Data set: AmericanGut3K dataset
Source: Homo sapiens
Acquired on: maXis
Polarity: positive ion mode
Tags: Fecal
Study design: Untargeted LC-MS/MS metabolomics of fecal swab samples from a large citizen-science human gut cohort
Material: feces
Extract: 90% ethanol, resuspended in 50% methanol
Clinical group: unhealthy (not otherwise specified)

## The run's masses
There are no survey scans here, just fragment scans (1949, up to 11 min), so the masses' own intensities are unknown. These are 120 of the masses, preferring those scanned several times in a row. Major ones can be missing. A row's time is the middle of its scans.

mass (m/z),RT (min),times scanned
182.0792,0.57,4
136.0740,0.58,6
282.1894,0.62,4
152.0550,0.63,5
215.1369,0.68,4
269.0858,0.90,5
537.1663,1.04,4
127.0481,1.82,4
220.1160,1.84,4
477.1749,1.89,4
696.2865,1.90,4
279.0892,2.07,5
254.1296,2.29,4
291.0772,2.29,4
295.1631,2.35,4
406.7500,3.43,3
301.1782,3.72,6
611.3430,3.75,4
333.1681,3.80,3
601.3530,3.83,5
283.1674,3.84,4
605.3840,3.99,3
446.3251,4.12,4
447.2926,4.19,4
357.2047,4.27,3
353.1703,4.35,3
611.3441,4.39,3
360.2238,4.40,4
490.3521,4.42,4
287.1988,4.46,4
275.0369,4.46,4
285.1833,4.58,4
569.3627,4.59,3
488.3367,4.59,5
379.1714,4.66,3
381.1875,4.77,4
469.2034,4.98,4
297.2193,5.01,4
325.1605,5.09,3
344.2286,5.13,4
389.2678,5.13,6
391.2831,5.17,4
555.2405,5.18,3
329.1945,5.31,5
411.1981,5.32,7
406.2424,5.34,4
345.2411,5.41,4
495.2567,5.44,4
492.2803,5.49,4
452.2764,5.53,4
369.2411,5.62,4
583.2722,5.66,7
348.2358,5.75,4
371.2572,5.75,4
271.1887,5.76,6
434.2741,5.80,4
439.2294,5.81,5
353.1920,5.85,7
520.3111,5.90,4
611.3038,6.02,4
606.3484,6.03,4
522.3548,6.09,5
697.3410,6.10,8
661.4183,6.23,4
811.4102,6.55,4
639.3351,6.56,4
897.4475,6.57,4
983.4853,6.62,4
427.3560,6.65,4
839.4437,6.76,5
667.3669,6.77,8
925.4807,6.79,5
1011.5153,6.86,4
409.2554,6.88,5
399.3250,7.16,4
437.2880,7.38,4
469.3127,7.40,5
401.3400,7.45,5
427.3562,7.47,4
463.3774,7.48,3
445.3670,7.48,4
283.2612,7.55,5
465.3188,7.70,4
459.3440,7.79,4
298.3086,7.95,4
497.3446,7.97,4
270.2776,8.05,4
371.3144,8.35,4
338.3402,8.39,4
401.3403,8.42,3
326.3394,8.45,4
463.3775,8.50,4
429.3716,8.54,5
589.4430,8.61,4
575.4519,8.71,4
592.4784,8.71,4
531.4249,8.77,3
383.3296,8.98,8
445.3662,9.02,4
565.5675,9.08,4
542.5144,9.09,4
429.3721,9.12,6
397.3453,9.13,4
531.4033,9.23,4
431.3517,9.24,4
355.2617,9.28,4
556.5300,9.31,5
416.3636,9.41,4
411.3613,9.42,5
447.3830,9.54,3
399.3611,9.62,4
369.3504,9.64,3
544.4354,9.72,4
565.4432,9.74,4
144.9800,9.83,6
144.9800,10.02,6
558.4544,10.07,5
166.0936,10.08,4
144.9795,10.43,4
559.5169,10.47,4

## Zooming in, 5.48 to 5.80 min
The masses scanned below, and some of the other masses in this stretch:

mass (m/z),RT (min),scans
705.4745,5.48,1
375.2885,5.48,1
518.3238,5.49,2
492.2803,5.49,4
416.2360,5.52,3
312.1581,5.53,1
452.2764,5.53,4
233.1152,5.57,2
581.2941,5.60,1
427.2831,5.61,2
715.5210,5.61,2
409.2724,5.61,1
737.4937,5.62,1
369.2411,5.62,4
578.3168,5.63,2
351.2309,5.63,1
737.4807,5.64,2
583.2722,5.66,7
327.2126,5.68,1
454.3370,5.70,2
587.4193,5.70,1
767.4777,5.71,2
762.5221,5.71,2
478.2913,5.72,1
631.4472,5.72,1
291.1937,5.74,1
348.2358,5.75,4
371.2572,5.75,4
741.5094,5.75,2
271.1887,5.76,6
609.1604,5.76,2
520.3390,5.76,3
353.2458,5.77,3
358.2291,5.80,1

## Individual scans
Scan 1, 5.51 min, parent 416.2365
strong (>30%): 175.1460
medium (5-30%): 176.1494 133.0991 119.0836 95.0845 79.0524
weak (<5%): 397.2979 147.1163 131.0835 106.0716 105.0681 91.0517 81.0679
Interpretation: [M+H]+ of C23H33N3O2S; best candidate, uncertain: Cc1cc(C(C)(C)C)cc(C)c1CN1CCN(c2ccc(S(N)(=O)=O)cc2)CC1. Estimated probability 0.51.
Peaks:
  m/z 79.0524 C6H7+
  m/z 95.0845 C7H11+
  m/z 119.0836 C9H11+
  m/z 131.0835 C10H11+
  m/z 133.0991 C10H13+
  m/z 147.1163 C11H15+
  m/z 175.1460 C13H19+
Ranked candidates for C23H33N3O2S [M+H]+:
  0.51 Cc1cc(C(C)(C)C)cc(C)c1CN1CCN(c2ccc(S(N)(=O)=O)cc2)CC1
  0.49 not listed

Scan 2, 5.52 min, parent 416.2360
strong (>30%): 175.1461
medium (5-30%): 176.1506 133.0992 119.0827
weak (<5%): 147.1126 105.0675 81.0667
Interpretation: [M+H]+ of C23H33N3O2S; best candidate, uncertain: Cc1cc(C(C)(C)C)cc(C)c1CN1CCN(c2ccc(S(N)(=O)=O)cc2)CC1. Estimated probability 0.52.
Peaks:
  m/z 105.0675 C8H9+
  m/z 133.0992 C10H13+
  m/z 175.1461 C13H19+
Ranked candidates for C23H33N3O2S [M+H]+:
  0.52 Cc1cc(C(C)(C)C)cc(C)c1CN1CCN(c2ccc(S(N)(=O)=O)cc2)CC1
  0.48 not listed

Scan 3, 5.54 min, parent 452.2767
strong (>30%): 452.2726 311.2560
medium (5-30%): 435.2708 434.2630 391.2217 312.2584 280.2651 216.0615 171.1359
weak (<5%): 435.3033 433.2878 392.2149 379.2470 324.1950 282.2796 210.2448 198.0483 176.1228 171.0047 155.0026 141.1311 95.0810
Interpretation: A weak lead: LPE 16:1, C21H42NO7P, [M+H]+. Estimated probability 0.53.
Peaks:
  m/z 171.1359 C10H19O2+
  m/z 311.2560 C19H35O3+
  m/z 391.2217 C19H36O6P+ loss of C2H7NO
  m/z 434.2630 C21H41NO6P+ loss of H2O
  m/z 452.2726 precursor

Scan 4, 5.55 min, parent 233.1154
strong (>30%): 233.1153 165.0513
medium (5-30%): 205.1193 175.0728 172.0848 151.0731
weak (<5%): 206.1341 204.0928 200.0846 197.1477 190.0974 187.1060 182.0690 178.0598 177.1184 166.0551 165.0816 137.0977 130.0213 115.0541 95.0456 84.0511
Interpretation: Composition C14H17O3+; not identified further. Estimated probability 0.99.
Peaks:
  m/z 115.0541 C9H7+
  m/z 151.0731 C9H11O2+ loss of C5H6O
  m/z 165.0513 C9H9O3+ loss of C5H8
  m/z 175.0728 C11H11O2+ loss of C3H6O
  m/z 205.1193 C13H17O2+ loss of CO
  m/z 233.1153 precursor

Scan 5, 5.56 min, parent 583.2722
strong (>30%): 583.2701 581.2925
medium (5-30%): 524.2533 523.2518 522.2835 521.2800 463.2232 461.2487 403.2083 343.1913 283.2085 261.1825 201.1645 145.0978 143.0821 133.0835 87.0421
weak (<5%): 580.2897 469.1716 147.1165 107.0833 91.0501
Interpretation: Tentative composition C27H44NaO12+. A better scan would help confirm this.

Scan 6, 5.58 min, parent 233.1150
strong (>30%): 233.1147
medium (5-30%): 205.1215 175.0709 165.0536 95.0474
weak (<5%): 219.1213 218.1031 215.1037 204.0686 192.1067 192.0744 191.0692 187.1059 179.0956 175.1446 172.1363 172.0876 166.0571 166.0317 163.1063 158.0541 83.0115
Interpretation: C14H17O3+; most likely C14H16O3 as [M+H]+. No structure assigned. Estimated probability 0.77.
Peaks:
  m/z 83.0115 C4H3O2+
  m/z 95.0474 C6H7O+
  m/z 165.0536 C9H9O3+ loss of C5H8
  m/z 191.0692 C11H11O3+ loss of C3H6
  m/z 205.1215 C13H17O2+ loss of CO
  m/z 215.1037 C14H15O2+ loss of H2O
  m/z 233.1147 precursor

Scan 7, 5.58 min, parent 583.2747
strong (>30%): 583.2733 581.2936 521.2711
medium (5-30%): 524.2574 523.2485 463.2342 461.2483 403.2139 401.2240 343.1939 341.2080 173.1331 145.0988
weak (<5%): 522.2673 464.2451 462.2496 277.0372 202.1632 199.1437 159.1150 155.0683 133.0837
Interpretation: Tentative composition C29H43O12+. A better scan would help confirm this.

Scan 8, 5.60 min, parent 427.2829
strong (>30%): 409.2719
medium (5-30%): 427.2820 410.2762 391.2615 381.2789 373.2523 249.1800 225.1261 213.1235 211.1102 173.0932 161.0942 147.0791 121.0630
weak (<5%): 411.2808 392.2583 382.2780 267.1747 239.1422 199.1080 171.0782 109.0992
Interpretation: Composition C27H39O4+; not identified further. Estimated probability 1.00. Class: Steroids and steroid derivatives.
Peaks:
  m/z 109.0992 C8H13+
  m/z 121.0630 C8H9O+
  m/z 147.0791 C10H11O+
  m/z 161.0942 C11H13O+
  m/z 171.0782 C12H11O+
  m/z 173.0932 C12H13O+
  m/z 199.1080 C14H15O+
  m/z 211.1102 C15H15O+
  m/z 213.1235 C15H17O+
  m/z 225.1261 C16H17O+
  m/z 239.1422 C17H19O+
  m/z 249.1800 C16H25O2+
  m/z 391.2615 C27H35O2+ loss of 2 H2O
  m/z 409.2719 C27H37O3+ loss of H2O
  m/z 427.2820 precursor

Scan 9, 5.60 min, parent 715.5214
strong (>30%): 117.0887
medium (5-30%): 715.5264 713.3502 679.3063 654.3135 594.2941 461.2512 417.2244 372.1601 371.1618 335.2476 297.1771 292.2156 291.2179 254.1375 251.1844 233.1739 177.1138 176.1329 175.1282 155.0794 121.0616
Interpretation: Composition C36H75O13+; not identified further. A better scan would help confirm this.

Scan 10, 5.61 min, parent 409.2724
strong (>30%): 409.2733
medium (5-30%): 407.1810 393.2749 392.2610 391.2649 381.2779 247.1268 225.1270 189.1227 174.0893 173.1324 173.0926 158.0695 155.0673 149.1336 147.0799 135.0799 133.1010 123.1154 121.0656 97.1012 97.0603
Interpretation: Neutral losses: CO to 381.2779. Small ions: 135.0799 C9H11O+, 123.1154 C9H15+, 97.1012 C7H13+. Candidate ion formulas, none certain: C24H41O3S+ 0.10.

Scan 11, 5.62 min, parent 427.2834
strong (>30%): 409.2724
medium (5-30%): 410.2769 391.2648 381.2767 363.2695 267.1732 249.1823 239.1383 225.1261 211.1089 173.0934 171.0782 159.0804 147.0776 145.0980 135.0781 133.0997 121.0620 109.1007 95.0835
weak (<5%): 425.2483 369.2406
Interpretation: Composition C27H39O4+; not identified further.

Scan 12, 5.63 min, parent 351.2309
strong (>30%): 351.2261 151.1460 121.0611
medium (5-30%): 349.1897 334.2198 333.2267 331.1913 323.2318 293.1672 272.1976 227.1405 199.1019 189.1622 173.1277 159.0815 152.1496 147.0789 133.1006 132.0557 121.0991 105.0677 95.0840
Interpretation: Tentative composition C24H31O2+. This ion alone may not settle the call.

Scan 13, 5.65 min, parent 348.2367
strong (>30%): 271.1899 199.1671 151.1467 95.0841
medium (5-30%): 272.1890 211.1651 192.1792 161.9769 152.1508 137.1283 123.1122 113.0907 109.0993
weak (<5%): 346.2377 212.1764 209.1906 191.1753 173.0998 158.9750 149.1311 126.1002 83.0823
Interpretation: C17H34NO6+; most likely C17H30O6 as [M+NH4]+. No structure assigned. A better scan would help confirm this. Estimated probability 0.92.
Peaks:
  m/z 95.0841 C7H11+
  m/z 109.0993 C8H13+
  m/z 149.1311 C11H17+
  m/z 151.1467 C11H19+
  m/z 199.1671 C12H23O2+
  m/z 211.1651 C13H23O2+

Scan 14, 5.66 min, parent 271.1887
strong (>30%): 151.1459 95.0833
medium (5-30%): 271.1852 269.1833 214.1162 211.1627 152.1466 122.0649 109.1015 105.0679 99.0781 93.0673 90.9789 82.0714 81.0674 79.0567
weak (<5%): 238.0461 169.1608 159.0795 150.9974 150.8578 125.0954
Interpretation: C15H27O4+; most likely C15H26O4 as [M+H]+. No structure assigned. A better scan would help confirm this. Estimated probability 0.84.
Peaks:
  m/z 95.0833 C7H11+
  m/z 99.0781 C6H11O+
  m/z 105.0679 C8H9+
  m/z 125.0954 C8H13O+
  m/z 151.1459 C11H19+

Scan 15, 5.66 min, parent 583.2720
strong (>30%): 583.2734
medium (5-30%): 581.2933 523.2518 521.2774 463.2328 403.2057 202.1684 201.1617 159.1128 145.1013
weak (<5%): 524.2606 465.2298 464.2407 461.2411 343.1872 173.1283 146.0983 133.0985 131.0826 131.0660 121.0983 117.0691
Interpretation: Neutral losses: C2H4O2 to 523.2518, C6H12O6 to 403.2057. Small ions: 117.0691 C9H9+.

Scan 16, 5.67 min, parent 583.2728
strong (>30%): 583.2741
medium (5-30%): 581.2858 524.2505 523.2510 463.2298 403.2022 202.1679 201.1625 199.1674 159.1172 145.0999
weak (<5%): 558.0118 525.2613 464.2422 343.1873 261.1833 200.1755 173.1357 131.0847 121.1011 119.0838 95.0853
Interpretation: Neutral losses: C2H4O2 to 523.2510. Small ions: 145.0999 C11H13+, 131.0847 C10H11+, 119.0838 C9H11+, 95.0853 C7H11+.

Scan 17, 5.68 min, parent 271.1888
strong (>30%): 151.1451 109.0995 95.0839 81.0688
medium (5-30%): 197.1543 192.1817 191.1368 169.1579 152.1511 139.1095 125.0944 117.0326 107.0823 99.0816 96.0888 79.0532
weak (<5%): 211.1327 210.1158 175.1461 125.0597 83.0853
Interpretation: C15H27O4+; most likely C15H26O4 as [M+H]+. No structure assigned. Estimated probability 0.86.
Peaks:
  m/z 79.0532 C6H7+
  m/z 81.0688 C6H9+
  m/z 83.0853 C6H11+
  m/z 95.0839 C7H11+
  m/z 109.0995 C8H13+
  m/z 117.0326 C8H5O+
  m/z 125.0944 C8H13O+
  m/z 139.1095 C9H15O+
  m/z 151.1451 C11H19+
  m/z 169.1579 C11H21O+
  m/z 175.1461 C13H19+

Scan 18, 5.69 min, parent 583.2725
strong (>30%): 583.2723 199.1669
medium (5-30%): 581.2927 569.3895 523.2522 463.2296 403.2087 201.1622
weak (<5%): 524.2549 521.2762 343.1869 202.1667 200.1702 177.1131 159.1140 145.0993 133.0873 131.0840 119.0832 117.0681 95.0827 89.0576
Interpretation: Neutral losses: C2H4O2 to 523.2522, C6H12O6 to 403.2087. Small ions: 145.0993 C11H13+, 131.0840 C10H11+, 89.0576 C4H9O2+.

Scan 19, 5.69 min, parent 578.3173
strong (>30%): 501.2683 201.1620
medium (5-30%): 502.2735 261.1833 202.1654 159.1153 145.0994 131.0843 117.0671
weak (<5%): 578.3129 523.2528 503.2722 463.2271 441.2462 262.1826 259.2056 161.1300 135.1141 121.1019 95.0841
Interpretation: Tentative composition C27H48NO12+. Estimated probability 0.67.
Peaks:
  m/z 117.0671 C9H9+
  m/z 131.0843 C10H11+
  m/z 145.0994 C11H13+
  m/z 159.1153 C12H15+
  m/z 201.1620 C15H21+
  m/z 261.1833 C17H25O2+
  m/z 463.2271 C25H35O8+
  m/z 578.3129 precursor

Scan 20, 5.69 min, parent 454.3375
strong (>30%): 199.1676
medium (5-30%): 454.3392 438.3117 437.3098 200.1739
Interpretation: Likely CCCCCCCCCC(=O)OCCOCCOCCOCCOCCOCCO (C22H44O8, [M+NH4]+). Estimated probability 0.77. Class: Fatty Acyls.
Peaks:
  m/z 199.1676 C12H23O2+ from *CCOC(=O)CCCCCCCCC
Ranked candidates for C22H44O8 [M+NH4]+:
  0.77 CCCCCCCCCC(=O)OCCOCCOCCOCCOCCOCCO
  0.23 not listed

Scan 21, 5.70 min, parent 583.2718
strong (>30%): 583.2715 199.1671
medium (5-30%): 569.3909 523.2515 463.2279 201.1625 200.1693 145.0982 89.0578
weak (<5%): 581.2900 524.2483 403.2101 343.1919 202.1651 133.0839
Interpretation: Tentative composition C27H44NaO12+. Estimated probability 0.58.
Peaks:
  m/z 89.0578 C4H9O2+
  m/z 199.1671 C12H23O2+
  m/z 201.1625 C15H21+
  m/z 523.2515 C27H39O10+
  m/z 583.2715 precursor

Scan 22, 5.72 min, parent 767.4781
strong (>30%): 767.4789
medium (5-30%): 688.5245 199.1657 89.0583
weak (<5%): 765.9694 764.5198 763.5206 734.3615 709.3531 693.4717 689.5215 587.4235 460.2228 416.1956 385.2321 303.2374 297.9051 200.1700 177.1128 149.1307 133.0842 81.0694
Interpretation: Neutral losses: C2H2O3 to 693.4717. Small ions: 149.1307 C11H17+, 89.0583 C4H9O2+, 81.0694 C6H9+.

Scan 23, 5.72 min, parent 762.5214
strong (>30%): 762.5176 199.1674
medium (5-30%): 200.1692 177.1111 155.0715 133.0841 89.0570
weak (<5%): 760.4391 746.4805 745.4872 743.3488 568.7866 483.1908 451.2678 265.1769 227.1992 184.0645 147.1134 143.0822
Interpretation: [M+NH4]+ of C36H72O15; best candidate, uncertain: CCCCCCCCCC(=O)OCCOCCOCCOCCOCCOCCOCCOCCOCCOCCOCCOCCOCCO. Estimated probability 0.69. Class: Fatty Acyls.
Peaks:
  m/z 133.0841 C6H13O3+
  m/z 177.1111 C8H17O4+
  m/z 199.1674 C12H23O2+
  m/z 745.4872 C36H73O15+ loss of NH3
  m/z 746.4805 C35H72NO15+ loss of CH4
  m/z 762.5176 precursor
Ranked candidates for C36H72O15 [M+NH4]+:
  0.69 CCCCCCCCCC(=O)OCCOCCOCCOCCOCCOCCOCCOCCOCCOCCOCCOCCOCCO
  0.31 not listed

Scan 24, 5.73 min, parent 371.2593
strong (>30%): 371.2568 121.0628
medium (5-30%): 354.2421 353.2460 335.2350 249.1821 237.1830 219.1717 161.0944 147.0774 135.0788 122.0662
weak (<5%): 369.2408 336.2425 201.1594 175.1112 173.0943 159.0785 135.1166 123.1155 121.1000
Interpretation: Tentative composition C24H35O3+. Estimated probability 0.80.
Peaks:
  m/z 121.0628 C8H9O+
  m/z 135.0788 C9H11O+
  m/z 147.0774 C10H11O+
  m/z 161.0944 C11H13O+
  m/z 173.0943 C12H13O+
  m/z 219.1717 C15H23O+
  m/z 237.1830 C15H25O2+
  m/z 249.1821 C16H25O2+
  m/z 335.2350 C24H31O+ loss of 2 H2O
  m/z 353.2460 C24H33O2+ loss of H2O
  m/z 371.2568 precursor

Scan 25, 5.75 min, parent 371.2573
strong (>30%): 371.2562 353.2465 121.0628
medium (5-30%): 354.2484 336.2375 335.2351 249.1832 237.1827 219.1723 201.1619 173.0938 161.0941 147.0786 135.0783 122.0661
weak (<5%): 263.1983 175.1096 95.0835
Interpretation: [M+H]+ of C24H34O3; best candidate, uncertain: 3-Oxochola-1,4-dien-24-oic Acid, CC(CCC(=O)O)C1CCC2C3CCC4=CC(=O)C=CC4(C)C3CCC12C. Estimated probability 0.63. Class: Steroids and steroid derivatives.
Peaks:
  m/z 121.0628 C8H9O+
  m/z 135.0783 C9H11O+
  m/z 147.0786 C10H11O+
  m/z 161.0941 C11H13O+
  m/z 173.0938 C12H13O+
  m/z 201.1619 C15H21+
  m/z 219.1723 C15H23O+
  m/z 237.1827 C15H25O2+
  m/z 249.1832 C16H25O2+
  m/z 263.1983 C17H27O2+
  m/z 335.2351 C24H31O+ loss of 2 H2O
  m/z 371.2562 precursor
Ranked candidates for C24H34O3 [M+H]+:
  0.63 3-Oxochola-1,4-dien-24-oic Acid, CC(CCC(=O)O)C1CCC2C3CCC4=CC(=O)C=CC4(C)C3CCC12C
  0.37 not listed

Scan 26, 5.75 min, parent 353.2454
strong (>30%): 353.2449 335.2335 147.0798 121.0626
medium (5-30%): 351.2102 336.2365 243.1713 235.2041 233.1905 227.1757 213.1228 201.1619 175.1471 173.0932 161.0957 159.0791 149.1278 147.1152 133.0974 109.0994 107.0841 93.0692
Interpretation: Elutes with scan 25, and the two masses fit one molecule, C24H34O3, as [M+H]+ there and [M+H-H2O]+ here. That would make the ion C24H33O2+.
Peaks:
  m/z 93.0692 C7H9+
  m/z 107.0841 C8H11+
  m/z 109.0994 C8H13+
  m/z 121.0626 C8H9O+
  m/z 147.0798 C10H11O+
  m/z 147.1152 C11H15+
  m/z 159.0791 C11H11O+
  m/z 173.0932 C12H13O+
  m/z 175.1471 C13H19+
  m/z 201.1619 C15H21+
  m/z 227.1757 C17H23+
  m/z 235.2041 C16H27O+
  m/z 243.1713 C17H23O+
  m/z 335.2335 C24H31O+ loss of H2O
  m/z 353.2449 precursor

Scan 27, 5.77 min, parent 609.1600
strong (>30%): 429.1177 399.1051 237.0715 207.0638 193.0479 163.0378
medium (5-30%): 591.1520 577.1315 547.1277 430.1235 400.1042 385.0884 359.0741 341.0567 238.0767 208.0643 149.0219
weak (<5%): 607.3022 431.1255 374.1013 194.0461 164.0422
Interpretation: C31H29O13+; most likely C31H28O13 as [M+H]+. No structure assigned. Estimated probability 0.96.
Peaks:
  m/z 149.0219 C8H5O3+
  m/z 163.0378 C9H7O3+
  m/z 193.0479 C10H9O4+
  m/z 207.0638 C11H11O4+
  m/z 237.0715 C12H13O5+
  m/z 359.0741 C18H15O8+
  m/z 385.0884 C20H17O8+
  m/z 399.1051 C21H19O8+
  m/z 577.1315 C30H25O12+ loss of CH4O

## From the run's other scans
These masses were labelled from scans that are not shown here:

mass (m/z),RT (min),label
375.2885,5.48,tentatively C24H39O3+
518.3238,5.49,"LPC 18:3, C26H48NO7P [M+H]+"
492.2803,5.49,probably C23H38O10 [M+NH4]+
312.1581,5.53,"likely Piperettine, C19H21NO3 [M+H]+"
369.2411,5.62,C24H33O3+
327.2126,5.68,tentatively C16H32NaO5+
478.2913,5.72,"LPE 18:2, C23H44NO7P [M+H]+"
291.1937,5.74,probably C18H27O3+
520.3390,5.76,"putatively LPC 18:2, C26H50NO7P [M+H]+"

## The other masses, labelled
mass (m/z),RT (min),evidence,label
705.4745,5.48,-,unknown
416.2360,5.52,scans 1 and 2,"tentatively Cc1cc(C(C)(C)C)cc(C)c1CN1CCN(c2ccc(S(N)(=O)=O)cc2)CC1, C23H33N3O2S [M+H]+"
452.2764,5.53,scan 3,"tentatively LPE 16:1, C21H42NO7P [M+H]+"
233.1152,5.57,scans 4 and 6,probably C14H16O3 [M+H]+
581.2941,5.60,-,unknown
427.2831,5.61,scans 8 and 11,C27H39O4+
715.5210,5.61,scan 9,probably C36H75O13+
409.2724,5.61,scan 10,unknown
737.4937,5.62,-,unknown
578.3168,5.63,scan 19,tentatively C27H48NO12+
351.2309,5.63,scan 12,tentatively C24H31O2+
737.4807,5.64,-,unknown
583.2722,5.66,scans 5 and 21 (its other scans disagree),tentatively C27H44NaO12+
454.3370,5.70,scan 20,"likely CCCCCCCCCC(=O)OCCOCCOCCOCCOCCOCCO, C22H44O8 [M+NH4]+, usually a lab contaminant"
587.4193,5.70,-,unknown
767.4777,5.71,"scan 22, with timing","probably [M+Na]+ of the molecule that gives 762.5221 (C36H72O15), usually a lab contaminant"
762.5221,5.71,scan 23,"tentatively CCCCCCCCCC(=O)OCCOCCOCCOCCOCCOCCOCCOCCOCCOCCOCCOCCOCCO, C36H72O15 [M+NH4]+, usually a lab contaminant"
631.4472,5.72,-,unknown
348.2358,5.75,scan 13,probably C17H30O6 [M+NH4]+
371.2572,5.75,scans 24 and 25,"tentatively 3-Oxochola-1,4-dien-24-oic Acid, C24H34O3 [M+H]+"
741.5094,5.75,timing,"probably [2M+H]+ of the molecule that gives 371.2572 (tentatively 3-Oxochola-1,4-dien-24-oic Acid)"
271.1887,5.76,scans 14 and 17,probably C15H26O4 [M+H]+
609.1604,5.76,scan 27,probably C31H28O13 [M+H]+
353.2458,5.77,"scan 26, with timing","probably [M+H-H2O]+ of the molecule that gives 371.2572 (tentatively 3-Oxochola-1,4-dien-24-oic Acid)"
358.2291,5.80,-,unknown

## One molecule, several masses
- At 5.71 min, 2 masses probably come from one molecule, tentatively CCCCCCCCCC(=O)OCCOCCOCCOCCOCCOCCOCCOCCOCCOCCOCCOCCOCCO (C36H72O15), usually a lab contaminant: 762.5221 [M+NH4]+ and 767.4777 [M+Na]+.
- At 5.75 min, 3 masses probably come from one molecule, tentatively 3-Oxochola-1,4-dien-24-oic Acid (C24H34O3): 371.2572 [M+H]+, 353.2458 [M+H-H2O]+ and 741.5094 [2M+H]+.